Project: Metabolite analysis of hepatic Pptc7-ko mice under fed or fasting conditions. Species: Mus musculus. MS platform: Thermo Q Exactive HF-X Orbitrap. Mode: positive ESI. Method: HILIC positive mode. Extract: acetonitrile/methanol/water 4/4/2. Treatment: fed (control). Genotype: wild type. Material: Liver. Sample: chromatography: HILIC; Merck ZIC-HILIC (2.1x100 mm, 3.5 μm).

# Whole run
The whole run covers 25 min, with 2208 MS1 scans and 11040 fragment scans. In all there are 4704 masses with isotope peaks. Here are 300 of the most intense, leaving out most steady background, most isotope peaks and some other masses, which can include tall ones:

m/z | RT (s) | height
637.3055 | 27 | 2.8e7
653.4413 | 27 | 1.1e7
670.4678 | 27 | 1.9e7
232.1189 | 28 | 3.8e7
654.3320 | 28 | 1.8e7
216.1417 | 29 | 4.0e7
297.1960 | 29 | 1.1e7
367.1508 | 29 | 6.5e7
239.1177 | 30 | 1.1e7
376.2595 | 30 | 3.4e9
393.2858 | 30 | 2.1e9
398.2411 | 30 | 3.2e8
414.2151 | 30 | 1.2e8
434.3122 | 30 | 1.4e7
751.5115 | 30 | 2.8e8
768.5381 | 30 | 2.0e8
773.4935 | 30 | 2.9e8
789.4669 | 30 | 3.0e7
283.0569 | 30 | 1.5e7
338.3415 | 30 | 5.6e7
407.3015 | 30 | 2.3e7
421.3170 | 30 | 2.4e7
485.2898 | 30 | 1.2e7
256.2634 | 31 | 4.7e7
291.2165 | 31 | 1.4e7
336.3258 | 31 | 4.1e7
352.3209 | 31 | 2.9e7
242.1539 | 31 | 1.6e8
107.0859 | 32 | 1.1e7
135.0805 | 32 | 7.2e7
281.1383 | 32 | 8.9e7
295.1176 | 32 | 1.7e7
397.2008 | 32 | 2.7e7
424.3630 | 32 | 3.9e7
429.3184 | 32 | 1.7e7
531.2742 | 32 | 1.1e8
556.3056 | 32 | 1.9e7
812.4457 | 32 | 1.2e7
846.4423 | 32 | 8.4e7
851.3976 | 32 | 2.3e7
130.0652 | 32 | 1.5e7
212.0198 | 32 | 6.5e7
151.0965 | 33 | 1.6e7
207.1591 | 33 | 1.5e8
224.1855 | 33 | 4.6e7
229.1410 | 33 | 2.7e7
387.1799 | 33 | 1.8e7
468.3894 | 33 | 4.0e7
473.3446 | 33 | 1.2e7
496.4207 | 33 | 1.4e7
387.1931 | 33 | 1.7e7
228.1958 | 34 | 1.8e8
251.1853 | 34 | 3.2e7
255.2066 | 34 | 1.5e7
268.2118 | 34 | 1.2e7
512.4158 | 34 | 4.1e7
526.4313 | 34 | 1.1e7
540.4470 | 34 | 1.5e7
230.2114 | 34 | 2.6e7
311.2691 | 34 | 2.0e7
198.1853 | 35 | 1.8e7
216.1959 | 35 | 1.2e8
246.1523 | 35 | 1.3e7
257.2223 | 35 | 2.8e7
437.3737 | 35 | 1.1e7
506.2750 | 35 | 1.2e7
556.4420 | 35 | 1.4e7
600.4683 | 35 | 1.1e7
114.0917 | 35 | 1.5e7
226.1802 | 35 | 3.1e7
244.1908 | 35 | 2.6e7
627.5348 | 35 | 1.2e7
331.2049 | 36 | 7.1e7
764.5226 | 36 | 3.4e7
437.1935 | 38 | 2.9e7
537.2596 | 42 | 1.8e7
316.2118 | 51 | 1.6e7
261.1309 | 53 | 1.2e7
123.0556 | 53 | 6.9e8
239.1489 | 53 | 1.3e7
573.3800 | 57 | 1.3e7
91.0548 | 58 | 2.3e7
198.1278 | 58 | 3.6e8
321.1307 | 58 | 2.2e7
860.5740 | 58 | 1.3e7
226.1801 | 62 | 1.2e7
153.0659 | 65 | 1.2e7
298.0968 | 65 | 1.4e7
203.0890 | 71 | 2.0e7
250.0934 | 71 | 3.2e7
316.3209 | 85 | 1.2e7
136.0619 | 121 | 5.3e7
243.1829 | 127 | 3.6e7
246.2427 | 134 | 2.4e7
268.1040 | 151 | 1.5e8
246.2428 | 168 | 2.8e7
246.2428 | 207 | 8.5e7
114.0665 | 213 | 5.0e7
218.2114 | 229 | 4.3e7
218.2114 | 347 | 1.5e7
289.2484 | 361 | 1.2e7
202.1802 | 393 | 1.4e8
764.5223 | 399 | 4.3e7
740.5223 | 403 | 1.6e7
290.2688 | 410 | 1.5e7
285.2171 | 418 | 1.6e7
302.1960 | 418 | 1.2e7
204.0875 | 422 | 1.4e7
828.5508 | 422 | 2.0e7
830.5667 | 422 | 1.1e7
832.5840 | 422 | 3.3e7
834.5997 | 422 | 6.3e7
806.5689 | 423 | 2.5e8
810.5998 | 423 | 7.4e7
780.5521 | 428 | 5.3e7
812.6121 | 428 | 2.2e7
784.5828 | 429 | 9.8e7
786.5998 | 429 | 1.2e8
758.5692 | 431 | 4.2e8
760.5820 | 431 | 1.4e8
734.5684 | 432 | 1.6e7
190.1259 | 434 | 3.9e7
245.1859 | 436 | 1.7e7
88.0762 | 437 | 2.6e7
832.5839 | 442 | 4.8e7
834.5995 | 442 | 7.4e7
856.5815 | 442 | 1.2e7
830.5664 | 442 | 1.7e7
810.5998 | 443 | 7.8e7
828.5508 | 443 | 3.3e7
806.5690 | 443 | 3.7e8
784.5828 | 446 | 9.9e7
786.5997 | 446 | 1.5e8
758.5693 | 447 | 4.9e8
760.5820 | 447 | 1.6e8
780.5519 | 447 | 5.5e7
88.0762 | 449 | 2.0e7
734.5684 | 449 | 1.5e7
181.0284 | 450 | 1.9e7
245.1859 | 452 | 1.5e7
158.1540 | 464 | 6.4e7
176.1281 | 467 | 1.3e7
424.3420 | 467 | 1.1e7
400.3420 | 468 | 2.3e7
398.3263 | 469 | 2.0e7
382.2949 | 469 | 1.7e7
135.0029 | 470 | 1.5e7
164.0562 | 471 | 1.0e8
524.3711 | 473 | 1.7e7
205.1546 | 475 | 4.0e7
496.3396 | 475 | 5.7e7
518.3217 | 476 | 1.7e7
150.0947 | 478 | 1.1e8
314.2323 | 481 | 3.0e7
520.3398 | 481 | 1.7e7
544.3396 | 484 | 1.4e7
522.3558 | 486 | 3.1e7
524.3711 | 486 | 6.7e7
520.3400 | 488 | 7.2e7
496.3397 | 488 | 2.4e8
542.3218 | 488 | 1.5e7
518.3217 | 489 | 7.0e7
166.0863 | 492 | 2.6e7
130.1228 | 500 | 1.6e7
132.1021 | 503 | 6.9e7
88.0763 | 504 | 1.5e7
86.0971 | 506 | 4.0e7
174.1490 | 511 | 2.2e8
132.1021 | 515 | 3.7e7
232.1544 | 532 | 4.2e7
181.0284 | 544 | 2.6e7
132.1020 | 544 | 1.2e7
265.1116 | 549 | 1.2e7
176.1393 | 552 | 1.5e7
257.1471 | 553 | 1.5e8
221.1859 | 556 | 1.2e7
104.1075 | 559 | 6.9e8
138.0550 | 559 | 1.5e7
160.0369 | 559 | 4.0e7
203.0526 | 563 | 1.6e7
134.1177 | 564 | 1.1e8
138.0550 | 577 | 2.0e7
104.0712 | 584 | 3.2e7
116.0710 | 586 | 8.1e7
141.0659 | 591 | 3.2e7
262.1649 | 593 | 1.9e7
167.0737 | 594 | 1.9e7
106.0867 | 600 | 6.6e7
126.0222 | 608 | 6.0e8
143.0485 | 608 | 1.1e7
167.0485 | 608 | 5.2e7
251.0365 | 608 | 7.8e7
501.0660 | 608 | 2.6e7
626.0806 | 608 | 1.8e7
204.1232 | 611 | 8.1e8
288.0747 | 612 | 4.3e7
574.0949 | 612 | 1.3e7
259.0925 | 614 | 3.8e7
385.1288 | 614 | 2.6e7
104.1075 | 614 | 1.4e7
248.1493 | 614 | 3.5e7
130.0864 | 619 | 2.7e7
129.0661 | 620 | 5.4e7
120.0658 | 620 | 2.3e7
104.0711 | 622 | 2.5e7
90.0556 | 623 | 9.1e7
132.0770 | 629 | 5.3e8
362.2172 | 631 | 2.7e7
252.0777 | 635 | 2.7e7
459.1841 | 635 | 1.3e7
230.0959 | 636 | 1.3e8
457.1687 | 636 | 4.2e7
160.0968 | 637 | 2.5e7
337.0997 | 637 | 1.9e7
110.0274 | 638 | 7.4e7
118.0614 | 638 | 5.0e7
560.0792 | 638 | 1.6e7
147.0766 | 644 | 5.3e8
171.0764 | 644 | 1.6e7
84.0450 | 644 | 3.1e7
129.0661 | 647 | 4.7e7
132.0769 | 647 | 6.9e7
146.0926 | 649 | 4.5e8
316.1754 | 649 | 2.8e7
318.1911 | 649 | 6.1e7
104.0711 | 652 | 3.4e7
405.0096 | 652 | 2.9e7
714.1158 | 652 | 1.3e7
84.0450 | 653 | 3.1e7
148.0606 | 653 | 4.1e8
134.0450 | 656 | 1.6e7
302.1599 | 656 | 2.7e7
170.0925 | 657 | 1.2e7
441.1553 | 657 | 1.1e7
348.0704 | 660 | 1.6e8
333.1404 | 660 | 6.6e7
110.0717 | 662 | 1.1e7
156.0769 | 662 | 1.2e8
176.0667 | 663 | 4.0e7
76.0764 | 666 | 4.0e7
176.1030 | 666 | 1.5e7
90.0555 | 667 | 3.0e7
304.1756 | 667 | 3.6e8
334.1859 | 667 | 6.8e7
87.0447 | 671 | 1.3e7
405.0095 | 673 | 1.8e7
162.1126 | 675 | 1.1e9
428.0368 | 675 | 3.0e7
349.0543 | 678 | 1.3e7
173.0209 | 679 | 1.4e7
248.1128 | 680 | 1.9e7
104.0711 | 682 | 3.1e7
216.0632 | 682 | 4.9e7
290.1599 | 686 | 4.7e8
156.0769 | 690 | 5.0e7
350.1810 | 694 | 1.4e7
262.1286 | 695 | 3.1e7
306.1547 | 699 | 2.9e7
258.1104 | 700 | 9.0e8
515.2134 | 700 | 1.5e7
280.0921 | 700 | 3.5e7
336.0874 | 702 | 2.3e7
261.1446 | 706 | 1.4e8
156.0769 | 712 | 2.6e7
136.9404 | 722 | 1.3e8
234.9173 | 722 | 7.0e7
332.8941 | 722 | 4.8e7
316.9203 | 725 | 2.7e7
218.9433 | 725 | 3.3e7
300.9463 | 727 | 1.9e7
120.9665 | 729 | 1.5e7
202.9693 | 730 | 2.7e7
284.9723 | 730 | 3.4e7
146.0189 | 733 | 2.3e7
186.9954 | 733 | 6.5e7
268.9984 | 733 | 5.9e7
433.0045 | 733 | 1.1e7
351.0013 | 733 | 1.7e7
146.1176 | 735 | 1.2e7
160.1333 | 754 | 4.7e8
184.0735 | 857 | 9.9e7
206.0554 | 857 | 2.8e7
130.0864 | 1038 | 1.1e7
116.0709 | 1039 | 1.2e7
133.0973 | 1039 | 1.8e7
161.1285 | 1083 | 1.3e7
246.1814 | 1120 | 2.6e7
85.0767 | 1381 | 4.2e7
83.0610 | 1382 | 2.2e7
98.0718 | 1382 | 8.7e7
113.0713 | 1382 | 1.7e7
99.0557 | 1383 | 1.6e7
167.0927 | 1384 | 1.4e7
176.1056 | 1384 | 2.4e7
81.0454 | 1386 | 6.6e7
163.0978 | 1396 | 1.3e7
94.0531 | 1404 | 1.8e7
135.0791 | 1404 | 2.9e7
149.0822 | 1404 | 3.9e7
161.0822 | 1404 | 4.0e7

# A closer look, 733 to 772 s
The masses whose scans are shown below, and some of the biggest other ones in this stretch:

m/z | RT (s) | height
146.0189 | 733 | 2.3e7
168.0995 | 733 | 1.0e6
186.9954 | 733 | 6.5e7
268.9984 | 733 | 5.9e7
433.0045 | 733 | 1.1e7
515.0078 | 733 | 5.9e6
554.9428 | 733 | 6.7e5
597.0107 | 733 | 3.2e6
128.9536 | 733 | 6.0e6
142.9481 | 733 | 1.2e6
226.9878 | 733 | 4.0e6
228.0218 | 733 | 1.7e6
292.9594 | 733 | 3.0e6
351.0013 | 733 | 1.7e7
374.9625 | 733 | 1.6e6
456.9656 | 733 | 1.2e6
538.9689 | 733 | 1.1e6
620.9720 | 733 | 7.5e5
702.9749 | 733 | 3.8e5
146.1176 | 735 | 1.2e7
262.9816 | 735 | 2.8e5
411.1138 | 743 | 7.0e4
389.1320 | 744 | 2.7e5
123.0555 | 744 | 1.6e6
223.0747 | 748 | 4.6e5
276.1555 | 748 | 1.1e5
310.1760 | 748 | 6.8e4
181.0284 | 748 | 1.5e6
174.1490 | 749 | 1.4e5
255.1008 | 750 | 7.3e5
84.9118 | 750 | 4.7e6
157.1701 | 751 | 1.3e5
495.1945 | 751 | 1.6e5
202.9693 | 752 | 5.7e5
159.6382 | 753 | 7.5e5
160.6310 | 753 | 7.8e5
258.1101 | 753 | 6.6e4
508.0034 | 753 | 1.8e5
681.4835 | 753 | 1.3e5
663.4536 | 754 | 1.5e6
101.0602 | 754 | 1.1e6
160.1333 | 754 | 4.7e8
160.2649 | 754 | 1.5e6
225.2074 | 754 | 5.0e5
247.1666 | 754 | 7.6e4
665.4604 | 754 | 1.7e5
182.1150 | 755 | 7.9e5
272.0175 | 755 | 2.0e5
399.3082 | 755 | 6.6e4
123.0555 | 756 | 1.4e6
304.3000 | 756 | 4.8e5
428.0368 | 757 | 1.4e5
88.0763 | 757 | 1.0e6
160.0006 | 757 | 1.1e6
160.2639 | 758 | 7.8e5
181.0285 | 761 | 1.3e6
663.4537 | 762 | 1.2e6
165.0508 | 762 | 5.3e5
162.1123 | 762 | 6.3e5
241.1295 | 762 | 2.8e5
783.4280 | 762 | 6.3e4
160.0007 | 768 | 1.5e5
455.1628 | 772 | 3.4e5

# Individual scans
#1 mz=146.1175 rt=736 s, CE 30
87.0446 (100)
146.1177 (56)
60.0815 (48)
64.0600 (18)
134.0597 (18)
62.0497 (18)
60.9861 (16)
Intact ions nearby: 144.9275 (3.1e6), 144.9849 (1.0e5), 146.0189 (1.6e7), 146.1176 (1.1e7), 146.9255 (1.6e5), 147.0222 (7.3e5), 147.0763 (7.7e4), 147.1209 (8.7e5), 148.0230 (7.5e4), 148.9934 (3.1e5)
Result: Ion formula C7H16NO2+; adduct and structure open.
Annotated peaks: m/z 60.0815 C3H10N+ loss of C4H6O2; m/z 87.0446 C4H7O2+ loss of C3H9N; m/z 146.1177 C7H16NO2+ (precursor)

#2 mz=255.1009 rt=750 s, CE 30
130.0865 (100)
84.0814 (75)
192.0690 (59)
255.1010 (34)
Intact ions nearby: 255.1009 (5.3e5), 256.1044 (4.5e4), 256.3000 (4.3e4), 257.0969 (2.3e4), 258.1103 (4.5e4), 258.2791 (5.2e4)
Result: Likely formula C8H18N2O5S ([M+H]+, ion C8H19N2O5S+). Class: Carboxylic acids and derivatives.
Chance of each structure for C8H18N2O5S [M+H]+: 0.23 NC(CCCCNCCS(=O)(=O)O)C(=O)O (in silico); 0.77 other
Annotated peaks: m/z 84.0814 C5H10N+; m/z 130.0865 C6H12NO2+; m/z 192.0690 C7H14NO3S+ loss of CH5NO2; m/z 255.1010 C8H19N2O5S+ (precursor)

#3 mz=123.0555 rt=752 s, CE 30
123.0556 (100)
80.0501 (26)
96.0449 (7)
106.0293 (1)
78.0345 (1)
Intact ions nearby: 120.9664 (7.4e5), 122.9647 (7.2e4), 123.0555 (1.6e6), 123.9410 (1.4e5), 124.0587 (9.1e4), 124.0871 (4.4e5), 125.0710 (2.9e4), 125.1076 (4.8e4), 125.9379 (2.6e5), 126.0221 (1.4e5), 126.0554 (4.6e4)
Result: Tentatively Nicotinamide, NC(=O)c1cccnc1 (C6H6N2O, [M+H]+). Class: Pyridines and derivatives.
Chance of each structure for C6H6N2O [M+H]+: 0.65 Nicotinamide, NC(=O)c1cccnc1; 0.35 other
Annotated peaks: m/z 78.0345 C5H4N+ loss of CH3NO; m/z 80.0501 C5H6N+ loss of HNCO; m/z 96.0449 C5H6NO+ loss of HCN; m/z 106.0293 C6H4NO+ loss of NH3; m/z 123.0556 C6H7N2O+ (precursor)

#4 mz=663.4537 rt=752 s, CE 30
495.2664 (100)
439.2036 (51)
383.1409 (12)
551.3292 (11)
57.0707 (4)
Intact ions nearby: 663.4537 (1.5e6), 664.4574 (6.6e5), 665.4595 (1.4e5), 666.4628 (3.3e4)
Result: [M+H]+ of C42H63O4P; probably Tris(2,4-di-tert-butylphenyl)phosphate, CC(C)(C)c1ccc(OP(=O)(Oc2ccc(C(C)(C)C)cc2C(C)(C)C)Oc2ccc(C(C)(C)C)cc2C(C)(C)C)c(C(C)(C)C)c1 or a near isomer. Class: Organic phosphoric acids and derivatives.
Chance of each structure for C42H63O4P [M+H]+: 0.43 Tris(2,4-di-tert-butylphenyl)phosphate, CC(C)(C)c1ccc(OP(=O)(Oc2ccc(C(C)(C)C)cc2C(C)(C)C)Oc2ccc(C(C)(C)C)cc2C(C)(C)C)c(C(C)(C)C)c1; 0.03 tris(3,5-ditert-butylphenyl) phosphate, CC(C)(C)c1cc(OP(=O)(Oc2cc(C(C)(C)C)cc(C(C)(C)C)c2)Oc2cc(C(C)(C)C)cc(C(C)(C)C)c2)cc(C(C)(C)C)c1; 0.54 other
Annotated peaks: m/z 57.0707 C4H9+; m/z 383.1409 C22H24O4P+; m/z 439.2036 C26H32O4P+; m/z 495.2664 C30H40O4P+; m/z 551.3292 C34H48O4P+

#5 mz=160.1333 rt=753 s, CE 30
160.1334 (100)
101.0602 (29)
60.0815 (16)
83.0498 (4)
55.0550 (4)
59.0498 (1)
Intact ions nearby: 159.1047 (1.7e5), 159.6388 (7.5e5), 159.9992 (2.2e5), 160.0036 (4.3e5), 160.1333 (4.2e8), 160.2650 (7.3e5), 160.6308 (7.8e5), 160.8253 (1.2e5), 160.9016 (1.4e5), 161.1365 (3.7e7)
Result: Ion formula C8H18NO2+; adduct and structure open.
Annotated peaks: m/z 55.0550 C4H7+; m/z 60.0815 C3H10N+; m/z 83.0498 C5H7O+; m/z 101.0602 C5H9O2+ loss of C3H9N; m/z 160.1334 C8H18NO2+ (precursor)

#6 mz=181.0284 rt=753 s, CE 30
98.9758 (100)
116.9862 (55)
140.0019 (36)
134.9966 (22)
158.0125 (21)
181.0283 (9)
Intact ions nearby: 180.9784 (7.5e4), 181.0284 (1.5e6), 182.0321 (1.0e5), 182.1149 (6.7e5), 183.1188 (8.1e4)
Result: Probably not a sample metabolite as such: calcium adduct ion, CaC6H9N2O2+.

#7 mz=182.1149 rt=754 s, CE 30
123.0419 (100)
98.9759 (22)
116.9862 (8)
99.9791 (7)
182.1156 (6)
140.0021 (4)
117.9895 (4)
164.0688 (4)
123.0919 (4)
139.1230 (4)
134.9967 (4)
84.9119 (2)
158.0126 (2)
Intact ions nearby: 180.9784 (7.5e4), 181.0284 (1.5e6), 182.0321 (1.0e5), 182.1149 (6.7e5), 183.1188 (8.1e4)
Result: Ion formula C8H17NNaO2+; adduct and structure open. This ion alone may not settle the call.
Annotated peaks: m/z 123.0419 C5H8NaO2+ loss of C3H9N; m/z 182.1156 C8H17NNaO2+ (precursor)

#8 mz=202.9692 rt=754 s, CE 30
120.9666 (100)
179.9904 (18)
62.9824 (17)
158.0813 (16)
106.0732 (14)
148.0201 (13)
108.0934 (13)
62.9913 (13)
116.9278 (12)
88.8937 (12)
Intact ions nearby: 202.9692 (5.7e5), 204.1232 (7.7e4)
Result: Probably not a sample metabolite as such: salt cluster ion, C2H6O6PNa2+.

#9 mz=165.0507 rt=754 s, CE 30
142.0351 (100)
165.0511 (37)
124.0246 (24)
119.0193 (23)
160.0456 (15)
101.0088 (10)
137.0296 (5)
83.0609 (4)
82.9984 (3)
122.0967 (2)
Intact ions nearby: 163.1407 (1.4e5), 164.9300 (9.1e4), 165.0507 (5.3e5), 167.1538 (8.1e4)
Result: Probably not a sample metabolite as such: magnesium adduct ion, MgC6H9N2O2+.

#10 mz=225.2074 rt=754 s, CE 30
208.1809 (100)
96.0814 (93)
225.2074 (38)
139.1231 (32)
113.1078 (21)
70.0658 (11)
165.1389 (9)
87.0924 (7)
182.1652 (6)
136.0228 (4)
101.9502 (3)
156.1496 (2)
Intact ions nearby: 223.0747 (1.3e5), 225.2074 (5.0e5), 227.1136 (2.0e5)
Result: Likely formula C12H24N4 ([M+H]+, ion C12H25N4+).
Chance of each structure for C12H24N4 [M+H]+: 0.09 CC1CC2NC(C)NC3NC(C)CC(N1)C23; 0.09 5,12-dimethyl-1,4,8,11-tetrazacyclotetradeca-4,11-diene, CC1=NCCNCCC(C)=NCCNCC1; 0.04 CC1CC2NC(C)CC3NC(C)CC(N1)N32; 0.78 other
Annotated peaks: m/z 70.0658 C4H8N+; m/z 87.0924 C4H11N2+; m/z 96.0814 C6H10N+; m/z 113.1078 C6H13N2+; m/z 139.1231 C8H15N2+ loss of C4H10N2; m/z 165.1389 C10H17N2+ loss of C2H8N2; m/z 182.1652 C10H20N3+ loss of C2H5N; m/z 208.1809 C12H22N3+ loss of NH3; m/z 225.2074 C12H25N4+ (precursor)

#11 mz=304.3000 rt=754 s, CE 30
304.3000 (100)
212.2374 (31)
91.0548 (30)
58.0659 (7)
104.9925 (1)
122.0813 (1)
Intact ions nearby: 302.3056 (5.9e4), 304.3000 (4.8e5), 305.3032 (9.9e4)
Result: Ion formula C21H38N+; adduct and structure open. Class: Benzene and substituted derivatives.
Annotated peaks: m/z 58.0659 C3H8N+; m/z 91.0548 C7H7+; m/z 212.2374 C14H30N+ loss of C7H8; m/z 304.3000 C21H38N+ (precursor)

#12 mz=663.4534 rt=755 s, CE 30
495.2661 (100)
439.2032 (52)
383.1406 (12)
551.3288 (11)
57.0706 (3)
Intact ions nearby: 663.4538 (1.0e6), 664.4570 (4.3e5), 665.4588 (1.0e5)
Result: [M+H]+ of C42H63O4P; probably Tris(2,4-di-tert-butylphenyl)phosphate, CC(C)(C)c1ccc(OP(=O)(Oc2ccc(C(C)(C)C)cc2C(C)(C)C)Oc2ccc(C(C)(C)C)cc2C(C)(C)C)c(C(C)(C)C)c1 or a near isomer. Class: Organic phosphoric acids and derivatives.
Chance of each structure for C42H63O4P [M+H]+: 0.43 Tris(2,4-di-tert-butylphenyl)phosphate, CC(C)(C)c1ccc(OP(=O)(Oc2ccc(C(C)(C)C)cc2C(C)(C)C)Oc2ccc(C(C)(C)C)cc2C(C)(C)C)c(C(C)(C)C)c1; 0.03 tris(3,5-ditert-butylphenyl) phosphate, CC(C)(C)c1cc(OP(=O)(Oc2cc(C(C)(C)C)cc(C(C)(C)C)c2)Oc2cc(C(C)(C)C)cc(C(C)(C)C)c2)cc(C(C)(C)C)c1; 0.54 other
Annotated peaks: m/z 439.2032 C26H32O4P+; m/z 495.2661 C30H40O4P+; m/z 551.3288 C34H48O4P+

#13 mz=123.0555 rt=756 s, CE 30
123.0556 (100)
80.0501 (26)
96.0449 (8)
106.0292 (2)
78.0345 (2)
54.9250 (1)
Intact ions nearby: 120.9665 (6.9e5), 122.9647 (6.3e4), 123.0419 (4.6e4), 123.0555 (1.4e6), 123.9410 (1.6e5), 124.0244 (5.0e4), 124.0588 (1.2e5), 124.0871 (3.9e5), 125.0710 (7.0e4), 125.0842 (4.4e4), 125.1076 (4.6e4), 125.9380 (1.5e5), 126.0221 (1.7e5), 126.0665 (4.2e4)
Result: Tentatively Nicotinamide, NC(=O)c1cccnc1 (C6H6N2O, [M+H]+). Class: Pyridines and derivatives.
Chance of each structure for C6H6N2O [M+H]+: 0.65 Nicotinamide, NC(=O)c1cccnc1; 0.35 other
Annotated peaks: m/z 78.0345 C5H4N+ loss of CH3NO; m/z 80.0501 C5H6N+ loss of HNCO; m/z 96.0449 C5H6NO+ loss of HCN; m/z 106.0292 C6H4NO+ loss of NH3; m/z 123.0556 C6H7N2O+ (precursor)

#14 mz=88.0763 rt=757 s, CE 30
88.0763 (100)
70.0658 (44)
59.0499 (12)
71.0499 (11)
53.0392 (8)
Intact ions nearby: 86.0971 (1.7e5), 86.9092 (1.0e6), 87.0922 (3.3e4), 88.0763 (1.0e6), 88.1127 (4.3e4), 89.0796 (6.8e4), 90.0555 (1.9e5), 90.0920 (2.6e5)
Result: Likely formula C4H9NO ([M+H]+, ion C4H10NO+).
Chance of each structure for C4H9NO [M+H]+: 0.12 3-aminobut-3-en-2-ol, C=C(N)C(C)O; 0.04 1-aminobut-3-en-1-ol, C=CCC(N)O; 0.04 2-methylazetidin-2-ol, CC1(O)CCN1; 0.80 other
Annotated peaks: m/z 53.0392 C4H5+ loss of H2O + NH3; m/z 59.0499 C3H7O+ loss of CH3N; m/z 70.0658 C4H8N+ loss of H2O; m/z 71.0499 C4H7O+ loss of NH3; m/z 88.0763 C4H10NO+ (precursor)

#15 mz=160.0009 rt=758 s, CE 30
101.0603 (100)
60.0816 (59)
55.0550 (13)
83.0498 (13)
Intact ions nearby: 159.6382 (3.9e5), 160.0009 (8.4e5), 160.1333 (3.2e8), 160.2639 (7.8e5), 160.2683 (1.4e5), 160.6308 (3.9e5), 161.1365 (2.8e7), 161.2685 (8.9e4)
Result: No annotation. The spectrum may be mixed.

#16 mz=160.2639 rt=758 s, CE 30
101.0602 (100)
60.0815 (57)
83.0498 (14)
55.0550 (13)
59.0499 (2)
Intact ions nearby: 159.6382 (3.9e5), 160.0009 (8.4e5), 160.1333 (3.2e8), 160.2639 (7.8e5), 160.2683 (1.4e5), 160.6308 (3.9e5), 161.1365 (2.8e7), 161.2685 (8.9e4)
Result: Unknown. The spectrum may be mixed.

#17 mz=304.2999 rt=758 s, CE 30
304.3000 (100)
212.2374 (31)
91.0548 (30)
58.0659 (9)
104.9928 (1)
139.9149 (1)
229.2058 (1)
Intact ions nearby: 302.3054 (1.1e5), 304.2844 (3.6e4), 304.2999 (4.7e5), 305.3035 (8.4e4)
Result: Tentatively Benzododecinium, CCCCCCCCCCCC[N+](C)(C)Cc1ccccc1 or a related isomer (C21H38N, [M]+). Class: Benzene and substituted derivatives.
Annotated peaks: m/z 58.0659 C3H8N+; m/z 91.0548 C7H7+; m/z 212.2374 C14H30N+ loss of C7H8; m/z 304.3000 C21H38N+ (precursor)

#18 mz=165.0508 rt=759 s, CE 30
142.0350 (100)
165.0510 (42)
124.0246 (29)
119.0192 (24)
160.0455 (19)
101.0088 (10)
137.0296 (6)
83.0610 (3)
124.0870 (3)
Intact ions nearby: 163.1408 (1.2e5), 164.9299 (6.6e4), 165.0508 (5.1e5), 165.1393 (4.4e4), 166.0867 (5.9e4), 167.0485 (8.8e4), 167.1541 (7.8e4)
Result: Probably not a sample metabolite as such: magnesium adduct ion, MgC6H9N2O2+.

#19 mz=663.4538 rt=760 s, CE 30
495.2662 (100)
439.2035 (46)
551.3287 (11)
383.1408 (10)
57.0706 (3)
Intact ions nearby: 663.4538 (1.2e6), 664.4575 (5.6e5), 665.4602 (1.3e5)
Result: [M+H]+ of C42H63O4P; probably Tris(2,4-di-tert-butylphenyl)phosphate, CC(C)(C)c1ccc(OP(=O)(Oc2ccc(C(C)(C)C)cc2C(C)(C)C)Oc2ccc(C(C)(C)C)cc2C(C)(C)C)c(C(C)(C)C)c1 or a near isomer. Class: Organic phosphoric acids and derivatives.
Chance of each structure for C42H63O4P [M+H]+: 0.43 Tris(2,4-di-tert-butylphenyl)phosphate, CC(C)(C)c1ccc(OP(=O)(Oc2ccc(C(C)(C)C)cc2C(C)(C)C)Oc2ccc(C(C)(C)C)cc2C(C)(C)C)c(C(C)(C)C)c1; 0.03 tris(3,5-ditert-butylphenyl) phosphate, CC(C)(C)c1cc(OP(=O)(Oc2cc(C(C)(C)C)cc(C(C)(C)C)c2)Oc2cc(C(C)(C)C)cc(C(C)(C)C)c2)cc(C(C)(C)C)c1; 0.54 other
Annotated peaks: m/z 383.1408 C22H24O4P+; m/z 439.2035 C26H32O4P+; m/z 495.2662 C30H40O4P+; m/z 551.3287 C34H48O4P+

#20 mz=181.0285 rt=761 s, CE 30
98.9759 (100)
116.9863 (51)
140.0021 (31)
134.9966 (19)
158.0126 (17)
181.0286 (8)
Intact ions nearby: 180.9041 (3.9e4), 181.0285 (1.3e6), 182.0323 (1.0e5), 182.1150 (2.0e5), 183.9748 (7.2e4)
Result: Probably not a sample metabolite as such: calcium adduct ion, CaC6H9N2O2+.

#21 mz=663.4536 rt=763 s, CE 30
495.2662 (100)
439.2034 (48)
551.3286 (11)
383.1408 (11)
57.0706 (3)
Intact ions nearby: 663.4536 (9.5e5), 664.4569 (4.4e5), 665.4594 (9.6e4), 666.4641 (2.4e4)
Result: [M+H]+ of C42H63O4P; probably Tris(2,4-di-tert-butylphenyl)phosphate, CC(C)(C)c1ccc(OP(=O)(Oc2ccc(C(C)(C)C)cc2C(C)(C)C)Oc2ccc(C(C)(C)C)cc2C(C)(C)C)c(C(C)(C)C)c1 or a near isomer. Class: Organic phosphoric acids and derivatives.
Chance of each structure for C42H63O4P [M+H]+: 0.43 Tris(2,4-di-tert-butylphenyl)phosphate, CC(C)(C)c1ccc(OP(=O)(Oc2ccc(C(C)(C)C)cc2C(C)(C)C)Oc2ccc(C(C)(C)C)cc2C(C)(C)C)c(C(C)(C)C)c1; 0.03 tris(3,5-ditert-butylphenyl) phosphate, CC(C)(C)c1cc(OP(=O)(Oc2cc(C(C)(C)C)cc(C(C)(C)C)c2)Oc2cc(C(C)(C)C)cc(C(C)(C)C)c2)cc(C(C)(C)C)c1; 0.54 other
Annotated peaks: m/z 383.1408 C22H24O4P+; m/z 439.2034 C26H32O4P+; m/z 495.2662 C30H40O4P+; m/z 551.3286 C34H48O4P+

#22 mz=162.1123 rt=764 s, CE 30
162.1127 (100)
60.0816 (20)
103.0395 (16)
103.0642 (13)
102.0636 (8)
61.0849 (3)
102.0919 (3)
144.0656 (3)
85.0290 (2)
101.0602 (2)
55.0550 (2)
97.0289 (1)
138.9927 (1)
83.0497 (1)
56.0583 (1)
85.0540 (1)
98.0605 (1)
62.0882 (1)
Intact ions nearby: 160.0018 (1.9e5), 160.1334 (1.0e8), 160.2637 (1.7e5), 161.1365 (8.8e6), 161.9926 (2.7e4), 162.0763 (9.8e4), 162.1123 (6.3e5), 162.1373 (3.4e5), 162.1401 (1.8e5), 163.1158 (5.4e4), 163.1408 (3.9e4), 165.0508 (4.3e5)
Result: Ion formula C7H16NO3+; adduct and structure open.
Annotated peaks: m/z 55.0550 C4H7+; m/z 60.0816 C3H10N+; m/z 83.0497 C5H7O+; m/z 85.0290 C4H5O2+; m/z 101.0602 C5H9O2+ loss of C2H7NO; m/z 102.0919 C5H12NO+ loss of C2H4O2; m/z 103.0395 C4H7O3+ loss of C3H9N; m/z 162.1127 C7H16NO3+ (precursor)

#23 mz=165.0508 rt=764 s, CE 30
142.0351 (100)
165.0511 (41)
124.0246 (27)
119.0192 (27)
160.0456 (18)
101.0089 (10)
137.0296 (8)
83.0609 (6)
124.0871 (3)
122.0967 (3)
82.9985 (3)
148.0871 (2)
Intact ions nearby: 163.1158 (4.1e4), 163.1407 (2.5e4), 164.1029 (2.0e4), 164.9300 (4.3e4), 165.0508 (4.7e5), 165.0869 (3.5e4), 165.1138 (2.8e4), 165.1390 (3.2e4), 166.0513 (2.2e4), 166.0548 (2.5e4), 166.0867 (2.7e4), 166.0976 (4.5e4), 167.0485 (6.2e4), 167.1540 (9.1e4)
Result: Probably not a sample metabolite as such: magnesium adduct ion, MgC6H9N2O2+.

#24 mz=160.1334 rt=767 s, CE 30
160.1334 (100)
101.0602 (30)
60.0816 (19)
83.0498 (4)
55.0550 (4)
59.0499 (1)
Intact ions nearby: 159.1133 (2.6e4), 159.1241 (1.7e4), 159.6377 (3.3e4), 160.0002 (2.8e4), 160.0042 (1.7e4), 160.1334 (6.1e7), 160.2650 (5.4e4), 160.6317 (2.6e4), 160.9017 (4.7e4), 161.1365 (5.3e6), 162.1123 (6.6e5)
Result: Ion formula C8H18NO2+; adduct and structure open.
Annotated peaks: m/z 55.0550 C4H7+; m/z 60.0816 C3H10N+; m/z 83.0498 C5H7O+; m/z 101.0602 C5H9O2+ loss of C3H9N; m/z 160.1334 C8H18NO2+ (precursor)

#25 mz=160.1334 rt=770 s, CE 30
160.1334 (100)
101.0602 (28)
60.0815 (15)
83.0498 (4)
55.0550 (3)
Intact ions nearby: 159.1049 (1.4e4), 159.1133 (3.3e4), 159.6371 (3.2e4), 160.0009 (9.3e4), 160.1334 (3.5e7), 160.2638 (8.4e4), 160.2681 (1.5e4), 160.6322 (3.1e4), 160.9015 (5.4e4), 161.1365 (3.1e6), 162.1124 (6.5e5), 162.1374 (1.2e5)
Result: Ion formula C8H18NO2+; adduct and structure open.
Annotated peaks: m/z 55.0550 C4H7+; m/z 60.0815 C3H10N+; m/z 83.0498 C5H7O+; m/z 101.0602 C5H9O2+ loss of C3H9N; m/z 160.1334 C8H18NO2+ (precursor)

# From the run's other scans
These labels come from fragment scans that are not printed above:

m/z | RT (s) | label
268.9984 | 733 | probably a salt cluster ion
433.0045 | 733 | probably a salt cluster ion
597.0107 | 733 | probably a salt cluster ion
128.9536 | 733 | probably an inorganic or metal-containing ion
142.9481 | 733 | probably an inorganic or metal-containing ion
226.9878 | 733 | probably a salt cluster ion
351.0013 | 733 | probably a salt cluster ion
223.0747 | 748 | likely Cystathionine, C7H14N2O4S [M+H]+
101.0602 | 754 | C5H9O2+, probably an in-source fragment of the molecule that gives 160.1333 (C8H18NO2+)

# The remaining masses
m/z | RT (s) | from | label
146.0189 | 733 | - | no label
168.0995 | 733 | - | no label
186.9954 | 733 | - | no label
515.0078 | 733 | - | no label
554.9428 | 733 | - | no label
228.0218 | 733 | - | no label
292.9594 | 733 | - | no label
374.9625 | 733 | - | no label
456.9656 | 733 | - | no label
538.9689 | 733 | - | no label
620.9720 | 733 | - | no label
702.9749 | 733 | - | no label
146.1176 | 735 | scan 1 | C7H16NO2+
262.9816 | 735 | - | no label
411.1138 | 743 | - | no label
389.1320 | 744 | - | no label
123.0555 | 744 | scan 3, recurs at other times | tentatively Nicotinamide, C6H6N2O [M+H]+ (perhaps background, or a peak's tail)
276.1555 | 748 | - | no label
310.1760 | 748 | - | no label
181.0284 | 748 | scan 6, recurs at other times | probably a calcium adduct ion (perhaps background, or a peak's tail)
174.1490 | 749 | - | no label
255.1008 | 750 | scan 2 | probably C8H18N2O5S [M+H]+
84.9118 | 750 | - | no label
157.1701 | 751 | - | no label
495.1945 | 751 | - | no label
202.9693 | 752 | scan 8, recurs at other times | probably a salt cluster ion (perhaps background, or a peak's tail)
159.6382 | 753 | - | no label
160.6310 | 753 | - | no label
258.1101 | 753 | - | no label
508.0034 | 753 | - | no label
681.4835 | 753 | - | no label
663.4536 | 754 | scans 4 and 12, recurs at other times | likely Tris(2,4-di-tert-butylphenyl)phosphate or an isomer, C42H63O4P [M+H]+, usually a lab contaminant (perhaps background, or a peak's tail)
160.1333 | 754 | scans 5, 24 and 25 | C8H18NO2+
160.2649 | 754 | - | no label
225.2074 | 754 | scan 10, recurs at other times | probably C12H24N4 [M+H]+ (perhaps background, or a peak's tail)
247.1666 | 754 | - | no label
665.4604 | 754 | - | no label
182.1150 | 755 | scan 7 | probably C8H17NNaO2+
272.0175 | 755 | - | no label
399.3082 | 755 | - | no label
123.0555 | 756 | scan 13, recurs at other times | tentatively Nicotinamide, C6H6N2O [M+H]+ (perhaps background, or a peak's tail)
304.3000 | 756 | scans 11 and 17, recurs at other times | tentatively Benzododecinium or an isomer, C21H38N [M]+, usually a lab contaminant (perhaps background, or a peak's tail)
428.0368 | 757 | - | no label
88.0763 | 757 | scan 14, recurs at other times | probably C4H9NO [M+H]+ (perhaps background, or a peak's tail)
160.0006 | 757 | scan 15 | no label
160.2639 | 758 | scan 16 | no label
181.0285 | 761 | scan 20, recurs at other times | probably a calcium adduct ion (perhaps background, or a peak's tail)
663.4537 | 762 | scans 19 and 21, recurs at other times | likely Tris(2,4-di-tert-butylphenyl)phosphate or an isomer, C42H63O4P [M+H]+, usually a lab contaminant (perhaps background, or a peak's tail)
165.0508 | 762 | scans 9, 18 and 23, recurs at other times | probably a magnesium adduct ion (perhaps background, or a peak's tail)
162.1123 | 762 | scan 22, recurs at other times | C7H16NO3+ (perhaps background, or a peak's tail)
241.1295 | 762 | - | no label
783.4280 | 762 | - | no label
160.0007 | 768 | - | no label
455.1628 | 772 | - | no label